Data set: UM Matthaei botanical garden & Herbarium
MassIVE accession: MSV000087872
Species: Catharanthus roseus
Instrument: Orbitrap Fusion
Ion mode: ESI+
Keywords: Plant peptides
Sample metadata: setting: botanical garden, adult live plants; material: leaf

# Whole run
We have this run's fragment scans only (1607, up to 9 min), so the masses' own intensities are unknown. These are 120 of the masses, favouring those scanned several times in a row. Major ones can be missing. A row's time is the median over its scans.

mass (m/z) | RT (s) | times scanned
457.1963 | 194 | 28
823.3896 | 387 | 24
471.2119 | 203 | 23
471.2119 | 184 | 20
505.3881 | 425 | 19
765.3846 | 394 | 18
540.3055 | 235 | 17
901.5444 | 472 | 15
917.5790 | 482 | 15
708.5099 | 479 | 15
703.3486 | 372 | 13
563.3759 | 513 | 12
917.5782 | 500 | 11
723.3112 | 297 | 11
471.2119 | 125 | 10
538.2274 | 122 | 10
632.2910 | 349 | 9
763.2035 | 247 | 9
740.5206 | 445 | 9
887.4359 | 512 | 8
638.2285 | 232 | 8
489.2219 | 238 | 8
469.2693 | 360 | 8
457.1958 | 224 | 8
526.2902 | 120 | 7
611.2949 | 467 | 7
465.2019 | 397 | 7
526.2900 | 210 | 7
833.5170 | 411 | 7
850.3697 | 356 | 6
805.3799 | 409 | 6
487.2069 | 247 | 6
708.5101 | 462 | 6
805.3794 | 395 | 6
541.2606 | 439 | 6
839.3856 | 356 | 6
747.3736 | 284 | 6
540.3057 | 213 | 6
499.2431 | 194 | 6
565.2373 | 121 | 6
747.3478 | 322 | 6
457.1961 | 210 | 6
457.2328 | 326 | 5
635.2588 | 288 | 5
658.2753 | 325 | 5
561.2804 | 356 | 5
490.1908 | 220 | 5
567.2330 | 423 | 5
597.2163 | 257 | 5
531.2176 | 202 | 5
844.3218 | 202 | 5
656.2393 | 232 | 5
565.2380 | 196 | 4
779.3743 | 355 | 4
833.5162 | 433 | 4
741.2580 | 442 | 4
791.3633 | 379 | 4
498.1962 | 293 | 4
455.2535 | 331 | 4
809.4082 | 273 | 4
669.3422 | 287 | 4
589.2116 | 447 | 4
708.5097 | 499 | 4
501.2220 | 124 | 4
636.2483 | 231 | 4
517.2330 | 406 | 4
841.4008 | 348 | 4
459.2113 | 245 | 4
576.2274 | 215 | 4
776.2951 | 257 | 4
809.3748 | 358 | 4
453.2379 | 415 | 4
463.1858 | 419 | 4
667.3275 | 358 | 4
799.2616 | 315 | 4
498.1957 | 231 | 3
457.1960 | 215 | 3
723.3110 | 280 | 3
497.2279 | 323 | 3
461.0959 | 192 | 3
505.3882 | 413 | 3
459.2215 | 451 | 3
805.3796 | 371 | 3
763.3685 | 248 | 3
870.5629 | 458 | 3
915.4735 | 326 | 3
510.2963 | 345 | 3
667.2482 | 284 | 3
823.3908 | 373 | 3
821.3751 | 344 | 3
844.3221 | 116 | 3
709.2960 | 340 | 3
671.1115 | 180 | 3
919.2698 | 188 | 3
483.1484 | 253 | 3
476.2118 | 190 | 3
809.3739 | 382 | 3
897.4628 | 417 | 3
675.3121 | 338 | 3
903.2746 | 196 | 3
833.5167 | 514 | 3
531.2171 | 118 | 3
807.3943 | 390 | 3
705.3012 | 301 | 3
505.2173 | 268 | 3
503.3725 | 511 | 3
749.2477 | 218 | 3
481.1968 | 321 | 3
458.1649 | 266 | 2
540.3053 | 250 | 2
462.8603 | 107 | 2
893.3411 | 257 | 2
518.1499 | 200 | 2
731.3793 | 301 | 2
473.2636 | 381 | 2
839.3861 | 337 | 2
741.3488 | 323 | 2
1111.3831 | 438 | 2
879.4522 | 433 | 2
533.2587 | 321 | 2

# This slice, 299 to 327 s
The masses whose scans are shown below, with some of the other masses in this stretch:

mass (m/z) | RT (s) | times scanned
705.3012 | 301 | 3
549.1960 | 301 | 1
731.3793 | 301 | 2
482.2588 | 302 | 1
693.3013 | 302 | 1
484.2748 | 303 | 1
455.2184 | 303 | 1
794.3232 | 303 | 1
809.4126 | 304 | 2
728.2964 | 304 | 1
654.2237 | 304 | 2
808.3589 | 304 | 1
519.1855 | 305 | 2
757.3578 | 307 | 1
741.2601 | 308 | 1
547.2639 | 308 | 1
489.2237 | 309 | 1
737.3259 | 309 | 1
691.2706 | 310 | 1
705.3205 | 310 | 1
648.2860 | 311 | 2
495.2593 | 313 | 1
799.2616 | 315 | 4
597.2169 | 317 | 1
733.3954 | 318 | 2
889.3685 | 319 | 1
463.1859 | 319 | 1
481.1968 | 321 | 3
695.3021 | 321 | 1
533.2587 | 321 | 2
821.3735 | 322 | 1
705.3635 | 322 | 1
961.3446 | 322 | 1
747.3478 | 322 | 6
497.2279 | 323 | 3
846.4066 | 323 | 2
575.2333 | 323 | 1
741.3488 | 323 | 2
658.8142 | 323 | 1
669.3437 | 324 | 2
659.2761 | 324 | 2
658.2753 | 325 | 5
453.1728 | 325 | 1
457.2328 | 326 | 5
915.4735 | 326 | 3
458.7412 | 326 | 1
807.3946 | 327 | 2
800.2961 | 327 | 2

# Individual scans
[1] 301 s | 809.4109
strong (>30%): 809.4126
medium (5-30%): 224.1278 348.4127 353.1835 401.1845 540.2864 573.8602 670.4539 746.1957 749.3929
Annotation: C46H57N4O9+; most likely C46H56N4O9 as [M+H]+. No structure assigned.
Peak formulas, by exact mass: 224.1278 = C12H18NO3+; 540.2864 = C33H38N3O4+; 749.3929 = C44H53N4O7+ loss of C2H4O2; 809.4126 = C46H57N4O9+ (precursor)

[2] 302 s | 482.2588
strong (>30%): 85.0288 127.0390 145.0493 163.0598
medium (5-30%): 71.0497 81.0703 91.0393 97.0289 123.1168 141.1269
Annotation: C21H40NO11+; most likely C21H36O11 as [M+NH4]+. No structure assigned. Likely class: Organooxygen compounds.
Peak formulas, by exact mass: 71.0497 = C4H7O+; 81.0703 = C6H9+; 85.0288 = C4H5O2+; 91.0393 = C3H7O3+; 97.0289 = C5H5O2+; 123.1168 = C9H15+; 127.0390 = C6H7O3+; 141.1269 = C9H17O+; 145.0493 = C6H9O4+; 163.0598 = C6H11O5+

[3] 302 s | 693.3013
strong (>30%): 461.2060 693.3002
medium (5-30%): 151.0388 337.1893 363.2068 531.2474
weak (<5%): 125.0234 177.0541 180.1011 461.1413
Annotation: Losses from the precursor: C6H10O5 to 531.2474. By mass alone: 125.0234 C6H5O3+. Formula: undetermined. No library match.

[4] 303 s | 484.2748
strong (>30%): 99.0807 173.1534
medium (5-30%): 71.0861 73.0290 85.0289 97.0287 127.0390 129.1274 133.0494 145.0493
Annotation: C21H42NO11+; most likely C21H38O11 as [M+NH4]+. No structure assigned. Likely class: Fatty Acyls.
Peak formulas, by exact mass: 71.0861 = C5H11+; 73.0290 = C3H5O2+; 85.0289 = C4H5O2+; 97.0287 = C5H5O2+; 99.0807 = C6H11O+; 127.0390 = C6H7O3+; 129.1274 = C8H17O+; 133.0494 = C5H9O4+; 145.0493 = C6H9O4+; 173.1534 = C10H21O2+

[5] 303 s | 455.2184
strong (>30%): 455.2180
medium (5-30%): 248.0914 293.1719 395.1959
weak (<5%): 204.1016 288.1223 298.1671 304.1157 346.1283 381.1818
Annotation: Ion formula probably C25H31N2O6+.
Peak formulas, by exact mass: 204.1016 = C12H14NO2+; 248.0914 = C13H14NO4+; 288.1223 = C16H18NO4+ loss of C9H13NO2; 298.1671 = C18H22N2O2+•; 346.1283 = C18H20NO6+ loss of C7H11N; 381.1818 = C22H25N2O4+ loss of C3H6O2; 395.1959 = C23H27N2O4+ loss of C2H4O2; 455.2180 = C25H31N2O6+ (precursor)

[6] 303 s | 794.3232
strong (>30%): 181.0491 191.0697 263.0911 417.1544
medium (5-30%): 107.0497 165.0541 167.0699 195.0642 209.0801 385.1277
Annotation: C38H52NO17+; most likely C38H48O17 as [M+NH4]+. No structure assigned. Likely class: Lignan glycosides.
Peak formulas, by exact mass: 107.0497 = C7H7O+; 165.0541 = C9H9O3+; 167.0699 = C9H11O3+; 181.0491 = C9H9O4+; 191.0697 = C11H11O3+; 209.0801 = C11H13O4+; 263.0911 = C14H15O5+; 385.1277 = C21H21O7+; 417.1544 = C22H25O8+

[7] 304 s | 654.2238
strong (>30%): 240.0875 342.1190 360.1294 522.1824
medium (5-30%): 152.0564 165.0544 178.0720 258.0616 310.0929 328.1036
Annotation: Ion formula probably C26H40NO18+.
Peak formulas, by exact mass: 152.0564 = C4H10NO5+; 165.0544 = C9H9O3+; 178.0720 = C6H12NO5+; 240.0875 = C11H14NO5+; 258.0616 = C10H12NO7+; 310.0929 = C14H16NO7+; 328.1036 = C14H18NO8+; 342.1190 = C15H20NO8+; 360.1294 = C15H22NO9+; 522.1824 = C21H32NO14+ loss of C5H8O4

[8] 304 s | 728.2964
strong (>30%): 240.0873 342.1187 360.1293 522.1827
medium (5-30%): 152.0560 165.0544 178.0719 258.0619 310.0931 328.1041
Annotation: Candidate ion formulas, none certain: C30H50NO19+ 0.87. Top candidate: [M+NH4]+ of C30H46O19. Under C30H50NO19+: fragments: 522.1827 C21H32NO14+, 360.1293 C15H22NO9+, 342.1187 C15H20NO8+, 328.1041 C14H18NO8+, 310.0931 C14H16NO7+, 258.0619 C10H12NO7+, 240.0873 C11H14NO5+, 178.0719 C6H12NO5+, 165.0544 C9H9O3+, 152.0560 C4H10NO5+. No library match.

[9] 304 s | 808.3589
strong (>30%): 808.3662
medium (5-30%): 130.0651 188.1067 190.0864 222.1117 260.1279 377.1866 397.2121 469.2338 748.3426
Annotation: By mass alone: 130.0651 C9H8N+. Often a marker: 130.0651 (indole methylene); isomers are possible. Formula: undetermined. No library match.

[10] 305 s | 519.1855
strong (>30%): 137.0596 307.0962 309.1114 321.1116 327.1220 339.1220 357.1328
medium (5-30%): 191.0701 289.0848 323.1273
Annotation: The ion is C26H31O11+.
Peak formulas, by exact mass: 137.0596 = C8H9O2+; 191.0701 = C11H11O3+; 307.0962 = C19H15O4+; 309.1114 = C19H17O4+; 321.1116 = C20H17O4+ loss of C6H14O7; 323.1273 = C20H19O4+ loss of C6H12O7; 327.1220 = C19H19O5+ loss of C7H12O6; 339.1220 = C20H19O5+ loss of C6H12O6; 357.1328 = C20H21O6+ loss of C6H10O5

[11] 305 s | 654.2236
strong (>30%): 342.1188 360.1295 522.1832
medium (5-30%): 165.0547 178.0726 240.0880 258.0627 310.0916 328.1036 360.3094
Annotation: Ion formula probably C26H40NO18+.
Peak formulas, by exact mass: 165.0547 = C9H9O3+; 240.0880 = C11H14NO5+; 310.0916 = C14H16NO7+; 328.1036 = C14H18NO8+; 342.1188 = C15H20NO8+; 360.1295 = C15H22NO9+; 522.1832 = C21H32NO14+ loss of C5H8O4

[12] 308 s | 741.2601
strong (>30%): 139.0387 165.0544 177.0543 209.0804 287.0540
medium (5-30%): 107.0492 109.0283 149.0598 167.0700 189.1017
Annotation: Ion formula probably C34H45O18+.
Peak formulas, by exact mass: 107.0492 = C7H7O+; 109.0283 = C6H5O2+; 139.0387 = C7H7O3+; 149.0598 = C9H9O2+; 165.0544 = C9H9O3+; 167.0700 = C9H11O3+; 177.0543 = C10H9O3+; 209.0804 = C11H13O4+; 287.0540 = C15H11O6+

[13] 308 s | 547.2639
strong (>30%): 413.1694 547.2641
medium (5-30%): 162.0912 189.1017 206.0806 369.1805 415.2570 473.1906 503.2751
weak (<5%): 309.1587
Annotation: Losses from the precursor: CO2 to 503.2751. Candidate ion formulas, none certain: C28H39N2O9+ 0.09. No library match.

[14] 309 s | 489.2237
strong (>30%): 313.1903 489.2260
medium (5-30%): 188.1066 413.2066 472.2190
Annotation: Losses from the precursor: C6H8O6 to 313.1903. Candidate ion formulas, none certain: C25H33N2O8+ 0.44. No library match.

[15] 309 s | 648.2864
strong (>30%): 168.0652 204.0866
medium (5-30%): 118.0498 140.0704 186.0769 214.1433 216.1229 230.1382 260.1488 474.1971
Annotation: Ion formula probably C29H46NO15+. A better scan would help confirm this.
Peak formulas, by exact mass: 168.0652 = C8H10NO3+; 186.0769 = C8H12NO4+; 204.0866 = C8H14NO5+; 214.1433 = C11H20NO3+; 216.1229 = C10H18NO4+; 230.1382 = C11H20NO4+; 260.1488 = C12H22NO5+; 474.1971 = C21H32NO11+ loss of C8H14O4

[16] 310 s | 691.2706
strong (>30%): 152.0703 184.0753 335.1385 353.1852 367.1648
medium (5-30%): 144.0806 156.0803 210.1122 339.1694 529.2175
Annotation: Losses from the precursor: C6H10O5 to 529.2175, C12H20O10 to 367.1648. By mass alone: 156.0803 C11H10N+, 144.0806 C10H10N+. Candidate ion formulas, none certain: C33H43N2O14+ 0.12. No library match.

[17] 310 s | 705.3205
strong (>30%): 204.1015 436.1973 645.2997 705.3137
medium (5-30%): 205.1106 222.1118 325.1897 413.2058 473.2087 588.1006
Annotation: Losses from the precursor: C2H4O2 to 645.2997. Formula: undetermined. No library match.

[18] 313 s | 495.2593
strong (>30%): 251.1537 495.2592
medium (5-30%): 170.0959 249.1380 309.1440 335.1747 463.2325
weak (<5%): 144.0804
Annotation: Ion formula probably C27H35N4O5+.
Peak formulas, by exact mass: 144.0804 = C10H10N+; 170.0959 = C12H12N+; 249.1380 = C17H17N2+; 251.1537 = C17H19N2+; 309.1440 = C15H21N2O5+ loss of C12H14N2; 335.1747 = C21H23N2O2+ loss of C6H12N2O3; 463.2325 = C26H31N4O4+ loss of CH4O; 495.2592 = C27H35N4O5+ (precursor)

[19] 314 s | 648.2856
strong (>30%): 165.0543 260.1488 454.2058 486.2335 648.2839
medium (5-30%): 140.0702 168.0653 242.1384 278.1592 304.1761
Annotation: The ion is C29H46NO15+. Likely class: Prenol lipids. A better scan would help confirm this.
Peak formulas, by exact mass: 165.0543 = C9H9O3+; 168.0653 = C8H10NO3+; 242.1384 = C12H20NO4+; 260.1488 = C12H22NO5+; 278.1592 = C12H24NO6+; 304.1761 = C14H26NO6+; 454.2058 = C22H32NO9+ loss of C7H14O6; 486.2335 = C23H36NO10+ loss of C6H10O5; 648.2839 = C29H46NO15+ (precursor)

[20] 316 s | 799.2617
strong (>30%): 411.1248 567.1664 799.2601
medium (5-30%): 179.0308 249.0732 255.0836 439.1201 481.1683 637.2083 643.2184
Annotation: The ion is C34H48NaO20+. Likely class: Prenol lipids.
Peak formulas, by exact mass: 179.0308 = C7H8NaO4+; 249.0732 = C11H14NaO5+; 255.0836 = C10H16NaO6+; 481.1683 = C21H30NaO11+; 567.1664 = C24H32NaO14+; 637.2083 = C28H38NaO15+ loss of C6H10O5; 643.2184 = C27H40NaO16+ loss of C7H8O4; 799.2601 = C34H48NaO20+ (precursor)

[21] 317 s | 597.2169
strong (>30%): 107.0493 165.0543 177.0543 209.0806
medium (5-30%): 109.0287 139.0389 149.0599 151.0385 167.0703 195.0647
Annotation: C28H37O14+; most likely C28H36O14 as [M+H]+. No structure assigned.
Peak formulas, by exact mass: 107.0493 = C7H7O+; 109.0287 = C6H5O2+; 139.0389 = C7H7O3+; 149.0599 = C9H9O2+; 151.0385 = C8H7O3+; 165.0543 = C9H9O3+; 167.0703 = C9H11O3+; 177.0543 = C10H9O3+; 195.0647 = C10H11O4+; 209.0806 = C11H13O4+

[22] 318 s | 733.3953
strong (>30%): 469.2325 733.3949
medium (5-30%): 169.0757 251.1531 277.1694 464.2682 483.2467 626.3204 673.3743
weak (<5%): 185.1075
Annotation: C44H53N4O6+; most likely C44H52N4O6 as [M+H]+. No structure assigned.
Peak formulas, by exact mass: 169.0757 = C11H9N2+; 185.1075 = C12H13N2+; 277.1694 = C19H21N2+; 464.2682 = C31H34N3O+; 469.2325 = C26H33N2O6+; 626.3204 = C37H44N3O6+ loss of C7H9N; 673.3743 = C42H49N4O4+ loss of C2H4O2; 733.3949 = C44H53N4O6+ (precursor)

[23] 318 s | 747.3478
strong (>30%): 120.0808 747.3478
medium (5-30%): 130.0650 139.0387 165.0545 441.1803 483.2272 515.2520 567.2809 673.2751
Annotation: By mass alone: 130.0650 C9H8N+, 120.0808 C8H10N+. Often a marker: 120.0808 (phenylalanine immonium); isomers are possible. Formula: undetermined. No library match.

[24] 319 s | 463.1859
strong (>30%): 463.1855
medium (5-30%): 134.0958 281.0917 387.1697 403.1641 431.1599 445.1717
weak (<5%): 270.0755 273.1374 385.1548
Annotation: Ion formula probably C26H27N2O6+. This ion alone may not settle the call.
Peak formulas, by exact mass: 134.0958 = C9H12N+; 270.0755 = C15H12NO4+ loss of C11H15NO2; 273.1374 = C16H19NO3+•; 281.0917 = C16H13N2O3+ loss of C10H14O3; 385.1548 = C24H21N2O3+ loss of C2H6O3; 387.1697 = C24H23N2O3+ loss of C2H4O3; 403.1641 = C24H23N2O4+ loss of C2H4O2; 431.1599 = C25H23N2O5+ loss of CH4O; 463.1855 = C26H27N2O6+ (precursor)

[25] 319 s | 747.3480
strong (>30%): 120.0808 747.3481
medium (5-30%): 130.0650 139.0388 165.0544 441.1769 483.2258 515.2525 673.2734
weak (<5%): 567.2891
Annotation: By mass alone: 130.0650 C9H8N+, 120.0808 C8H10N+. Often a marker: 120.0808 (phenylalanine immonium); isomers are possible. Formula: undetermined. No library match.

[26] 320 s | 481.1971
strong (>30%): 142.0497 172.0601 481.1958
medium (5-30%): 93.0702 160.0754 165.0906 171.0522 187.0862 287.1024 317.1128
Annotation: C26H29N2O7+; most likely C26H28N2O7 as [M+H]+. No structure assigned.
Peak formulas, by exact mass: 93.0702 = C7H9+; 142.0497 = C6H8NO3+; 160.0754 = C10H10NO+; 165.0906 = C10H13O2+; 171.0522 = C7H9NO4+•; 172.0601 = C7H10NO4+; 187.0862 = C11H11N2O+; 287.1024 = C15H15N2O4+ loss of C11H14O3; 317.1128 = C16H17N2O5+ loss of C10H12O2; 481.1958 = C26H29N2O7+ (precursor)

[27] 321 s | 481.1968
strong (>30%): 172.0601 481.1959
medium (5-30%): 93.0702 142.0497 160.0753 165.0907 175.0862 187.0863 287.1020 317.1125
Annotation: C26H29N2O7+; most likely C26H28N2O7 as [M+H]+. No structure assigned.
Peak formulas, by exact mass: 93.0702 = C7H9+; 142.0497 = C6H8NO3+; 160.0753 = C10H10NO+; 165.0907 = C10H13O2+; 172.0601 = C7H10NO4+; 175.0862 = C10H11N2O+; 187.0863 = C11H11N2O+; 287.1020 = C15H15N2O4+ loss of C11H14O3; 317.1125 = C16H17N2O5+ loss of C10H12O2; 481.1959 = C26H29N2O7+ (precursor)

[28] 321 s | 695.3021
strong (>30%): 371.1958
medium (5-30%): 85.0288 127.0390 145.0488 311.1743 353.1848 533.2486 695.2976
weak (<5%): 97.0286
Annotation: Losses from the precursor: C12H20O10 to 371.1958. By mass alone: 85.0288 C4H5O2+. Formula: undetermined. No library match.

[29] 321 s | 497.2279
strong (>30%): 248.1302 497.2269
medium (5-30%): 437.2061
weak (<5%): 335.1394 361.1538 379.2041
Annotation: Losses from the precursor: C2H4O2 to 437.2061. Candidate ion formulas, none certain: C27H33N2O7+ 0.64. Under C27H33N2O7+: assigned ions: 437.2061 C25H29N2O5+, 361.1538 C22H21N2O3+, 335.1394 C20H19N2O3+. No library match.

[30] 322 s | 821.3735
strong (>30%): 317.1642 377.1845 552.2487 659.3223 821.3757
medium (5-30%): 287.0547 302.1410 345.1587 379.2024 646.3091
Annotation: Ion formula probably C46H53N4O10+. A better scan would help confirm this.
Peak formulas, by exact mass: 287.0547 = C15H11O6+; 317.1642 = C21H21N2O+; 345.1587 = C22H21N2O2+; 379.2024 = C23H27N2O3+; 552.2487 = C33H34N3O5+; 646.3091 = C43H40N3O3+; 821.3757 = C46H53N4O10+ (precursor)

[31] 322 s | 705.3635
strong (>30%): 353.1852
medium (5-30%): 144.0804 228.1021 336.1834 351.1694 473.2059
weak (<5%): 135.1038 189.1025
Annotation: Ion formula probably C42H49N4O6+.
Peak formulas, by exact mass: 144.0804 = C10H10N+; 189.1025 = C11H13N2O+; 228.1021 = C14H14NO2+; 336.1834 = C21H24N2O2+•; 351.1694 = C21H23N2O3+; 353.1852 = C21H25N2O3+; 473.2059 = C28H29N2O5+

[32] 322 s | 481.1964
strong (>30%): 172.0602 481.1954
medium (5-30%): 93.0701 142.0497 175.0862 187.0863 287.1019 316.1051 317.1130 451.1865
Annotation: C26H29N2O7+; most likely C26H28N2O7 as [M+H]+. No structure assigned.
Peak formulas, by exact mass: 93.0701 = C7H9+; 142.0497 = C6H8NO3+; 172.0602 = C7H10NO4+; 175.0862 = C10H11N2O+; 187.0863 = C11H11N2O+; 287.1019 = C15H15N2O4+ loss of C11H14O3; 316.1051 = C16H16N2O5+•; 317.1130 = C16H17N2O5+ loss of C10H12O2; 451.1865 = C25H27N2O6+ loss of CH2O; 481.1954 = C26H29N2O7+ (precursor)

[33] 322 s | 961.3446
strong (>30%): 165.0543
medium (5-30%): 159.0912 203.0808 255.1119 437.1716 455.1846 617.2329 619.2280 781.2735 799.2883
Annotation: By mass alone: 159.0912 C10H11N2+. Often a marker: 159.0912 (tryptophan immonium); isomers are possible. Formula: undetermined. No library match.

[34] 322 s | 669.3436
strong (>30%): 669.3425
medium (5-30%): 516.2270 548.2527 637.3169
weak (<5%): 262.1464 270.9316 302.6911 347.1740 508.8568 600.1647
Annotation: C42H45N4O4+; most likely C42H44N4O4 as [M+H]+. No structure assigned.
Chance of each structure for C42H44N4O4 [M+H]+: CCC12C=CCN3CCC4(C(=C(C(=O)OC)C1)Nc1ccc(C5CC67c8ccccc8NC68C=CC6(C=CCN5C67)CC8C(=O)OC)cc14)C32 (in silico): 0.16; something else: 0.84
Peak formulas, by exact mass: 262.1464 = C18H18N2+•; 347.1740 = C22H23N2O2+; 516.2270 = C33H30N3O3+ loss of C9H15NO; 548.2527 = C34H34N3O4+ loss of C8H11N; 637.3169 = C41H41N4O3+ loss of CH4O; 669.3425 = C42H45N4O4+ (precursor)

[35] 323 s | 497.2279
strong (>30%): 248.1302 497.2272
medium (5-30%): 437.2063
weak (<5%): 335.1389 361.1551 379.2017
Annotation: Losses from the precursor: C2H4O2 to 437.2063. Candidate ion formulas, none certain: C27H33N2O7+ 0.72. Top candidate: [M+H]+ of C27H32N2O7. Under C27H33N2O7+: fragment formulas: 437.2063 C25H29N2O5+, 379.2017 C23H27N2O3+, 361.1551 C22H21N2O3+, 335.1389 C20H19N2O3+. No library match.

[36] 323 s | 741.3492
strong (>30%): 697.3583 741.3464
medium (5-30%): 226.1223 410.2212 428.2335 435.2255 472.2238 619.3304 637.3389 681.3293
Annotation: Losses from the precursor: CO2 to 697.3583, C2H4O2 to 681.3293. Formula: undetermined. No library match.

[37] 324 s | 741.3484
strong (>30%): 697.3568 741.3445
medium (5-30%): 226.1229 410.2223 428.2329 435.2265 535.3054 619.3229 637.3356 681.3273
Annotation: Losses from the precursor: CO2 to 697.3568, C2H4O2 to 681.3273. Formula: undetermined. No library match.

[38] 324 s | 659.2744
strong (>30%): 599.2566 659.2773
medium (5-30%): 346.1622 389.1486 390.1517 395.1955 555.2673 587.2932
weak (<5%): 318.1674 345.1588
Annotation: Candidate ion formulas, none certain: C32H43N4O9S+ 0.10. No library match.

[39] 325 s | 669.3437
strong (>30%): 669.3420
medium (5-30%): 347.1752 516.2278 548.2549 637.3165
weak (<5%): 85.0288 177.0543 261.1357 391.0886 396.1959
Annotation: C42H45N4O4+; most likely C42H44N4O4 as [M+H]+. No structure assigned.
Chance of each structure for C42H44N4O4 [M+H]+: CCC12C=CCN3CCC4(C(=C(C(=O)OC)C1)Nc1ccc(C5CC67c8ccccc8NC68C=CC6(C=CCN5C67)CC8C(=O)OC)cc14)C32 (in silico): 0.16; something else: 0.84
Peak formulas, by exact mass: 85.0288 = C4H5O2+; 177.0543 = C10H9O3+; 261.1357 = C13H17N4O2+; 347.1752 = C22H23N2O2+; 396.1959 = C27H26NO2+; 516.2278 = C33H30N3O3+ loss of C9H15NO; 548.2549 = C34H34N3O4+ loss of C8H11N; 637.3165 = C41H41N4O3+ loss of CH4O; 669.3420 = C42H45N4O4+ (precursor)

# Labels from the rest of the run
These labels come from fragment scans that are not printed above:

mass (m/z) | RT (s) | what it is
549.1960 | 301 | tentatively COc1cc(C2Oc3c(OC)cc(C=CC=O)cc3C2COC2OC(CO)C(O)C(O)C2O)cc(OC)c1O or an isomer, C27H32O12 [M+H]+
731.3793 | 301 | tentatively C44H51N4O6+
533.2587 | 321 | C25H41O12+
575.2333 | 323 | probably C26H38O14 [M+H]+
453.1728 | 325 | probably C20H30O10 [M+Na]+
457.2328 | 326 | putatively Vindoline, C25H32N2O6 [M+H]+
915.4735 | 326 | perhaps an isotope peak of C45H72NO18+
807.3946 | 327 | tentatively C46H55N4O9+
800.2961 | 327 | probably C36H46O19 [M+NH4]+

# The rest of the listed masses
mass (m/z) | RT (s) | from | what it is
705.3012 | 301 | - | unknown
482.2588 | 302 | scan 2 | probably C21H36O11 [M+NH4]+
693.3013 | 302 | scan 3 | unknown
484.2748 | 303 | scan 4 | probably C21H38O11 [M+NH4]+
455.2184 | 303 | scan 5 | tentatively C25H31N2O6+
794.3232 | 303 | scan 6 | probably C38H48O17 [M+NH4]+
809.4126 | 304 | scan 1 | probably C46H56N4O9 [M+H]+
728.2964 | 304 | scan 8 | unknown
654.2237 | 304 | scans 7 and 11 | tentatively C26H40NO18+
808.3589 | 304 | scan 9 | unknown
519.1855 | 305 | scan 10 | C26H31O11+
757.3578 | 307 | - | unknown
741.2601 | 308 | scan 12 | tentatively C34H45O18+
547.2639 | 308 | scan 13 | unknown
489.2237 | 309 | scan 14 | unknown
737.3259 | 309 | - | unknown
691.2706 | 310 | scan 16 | unknown
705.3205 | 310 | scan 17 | unknown
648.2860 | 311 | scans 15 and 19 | tentatively C29H46NO15+
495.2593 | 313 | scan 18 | tentatively C27H35N4O5+
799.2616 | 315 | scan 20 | C34H48NaO20+
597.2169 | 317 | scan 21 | probably C28H36O14 [M+H]+
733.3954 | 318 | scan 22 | probably C44H52N4O6 [M+H]+
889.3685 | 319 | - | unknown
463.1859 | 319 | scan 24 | tentatively C26H27N2O6+
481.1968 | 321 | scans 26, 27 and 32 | probably C26H28N2O7 [M+H]+
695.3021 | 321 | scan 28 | unknown
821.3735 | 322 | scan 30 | tentatively C46H53N4O10+
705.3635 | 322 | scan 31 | tentatively C42H49N4O6+
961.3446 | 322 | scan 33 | unknown
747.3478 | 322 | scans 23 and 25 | unknown
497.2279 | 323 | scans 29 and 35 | unknown
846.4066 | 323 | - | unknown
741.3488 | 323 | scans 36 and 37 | unknown
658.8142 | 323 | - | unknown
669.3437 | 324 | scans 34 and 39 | probably C42H44N4O4 [M+H]+
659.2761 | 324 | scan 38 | unknown
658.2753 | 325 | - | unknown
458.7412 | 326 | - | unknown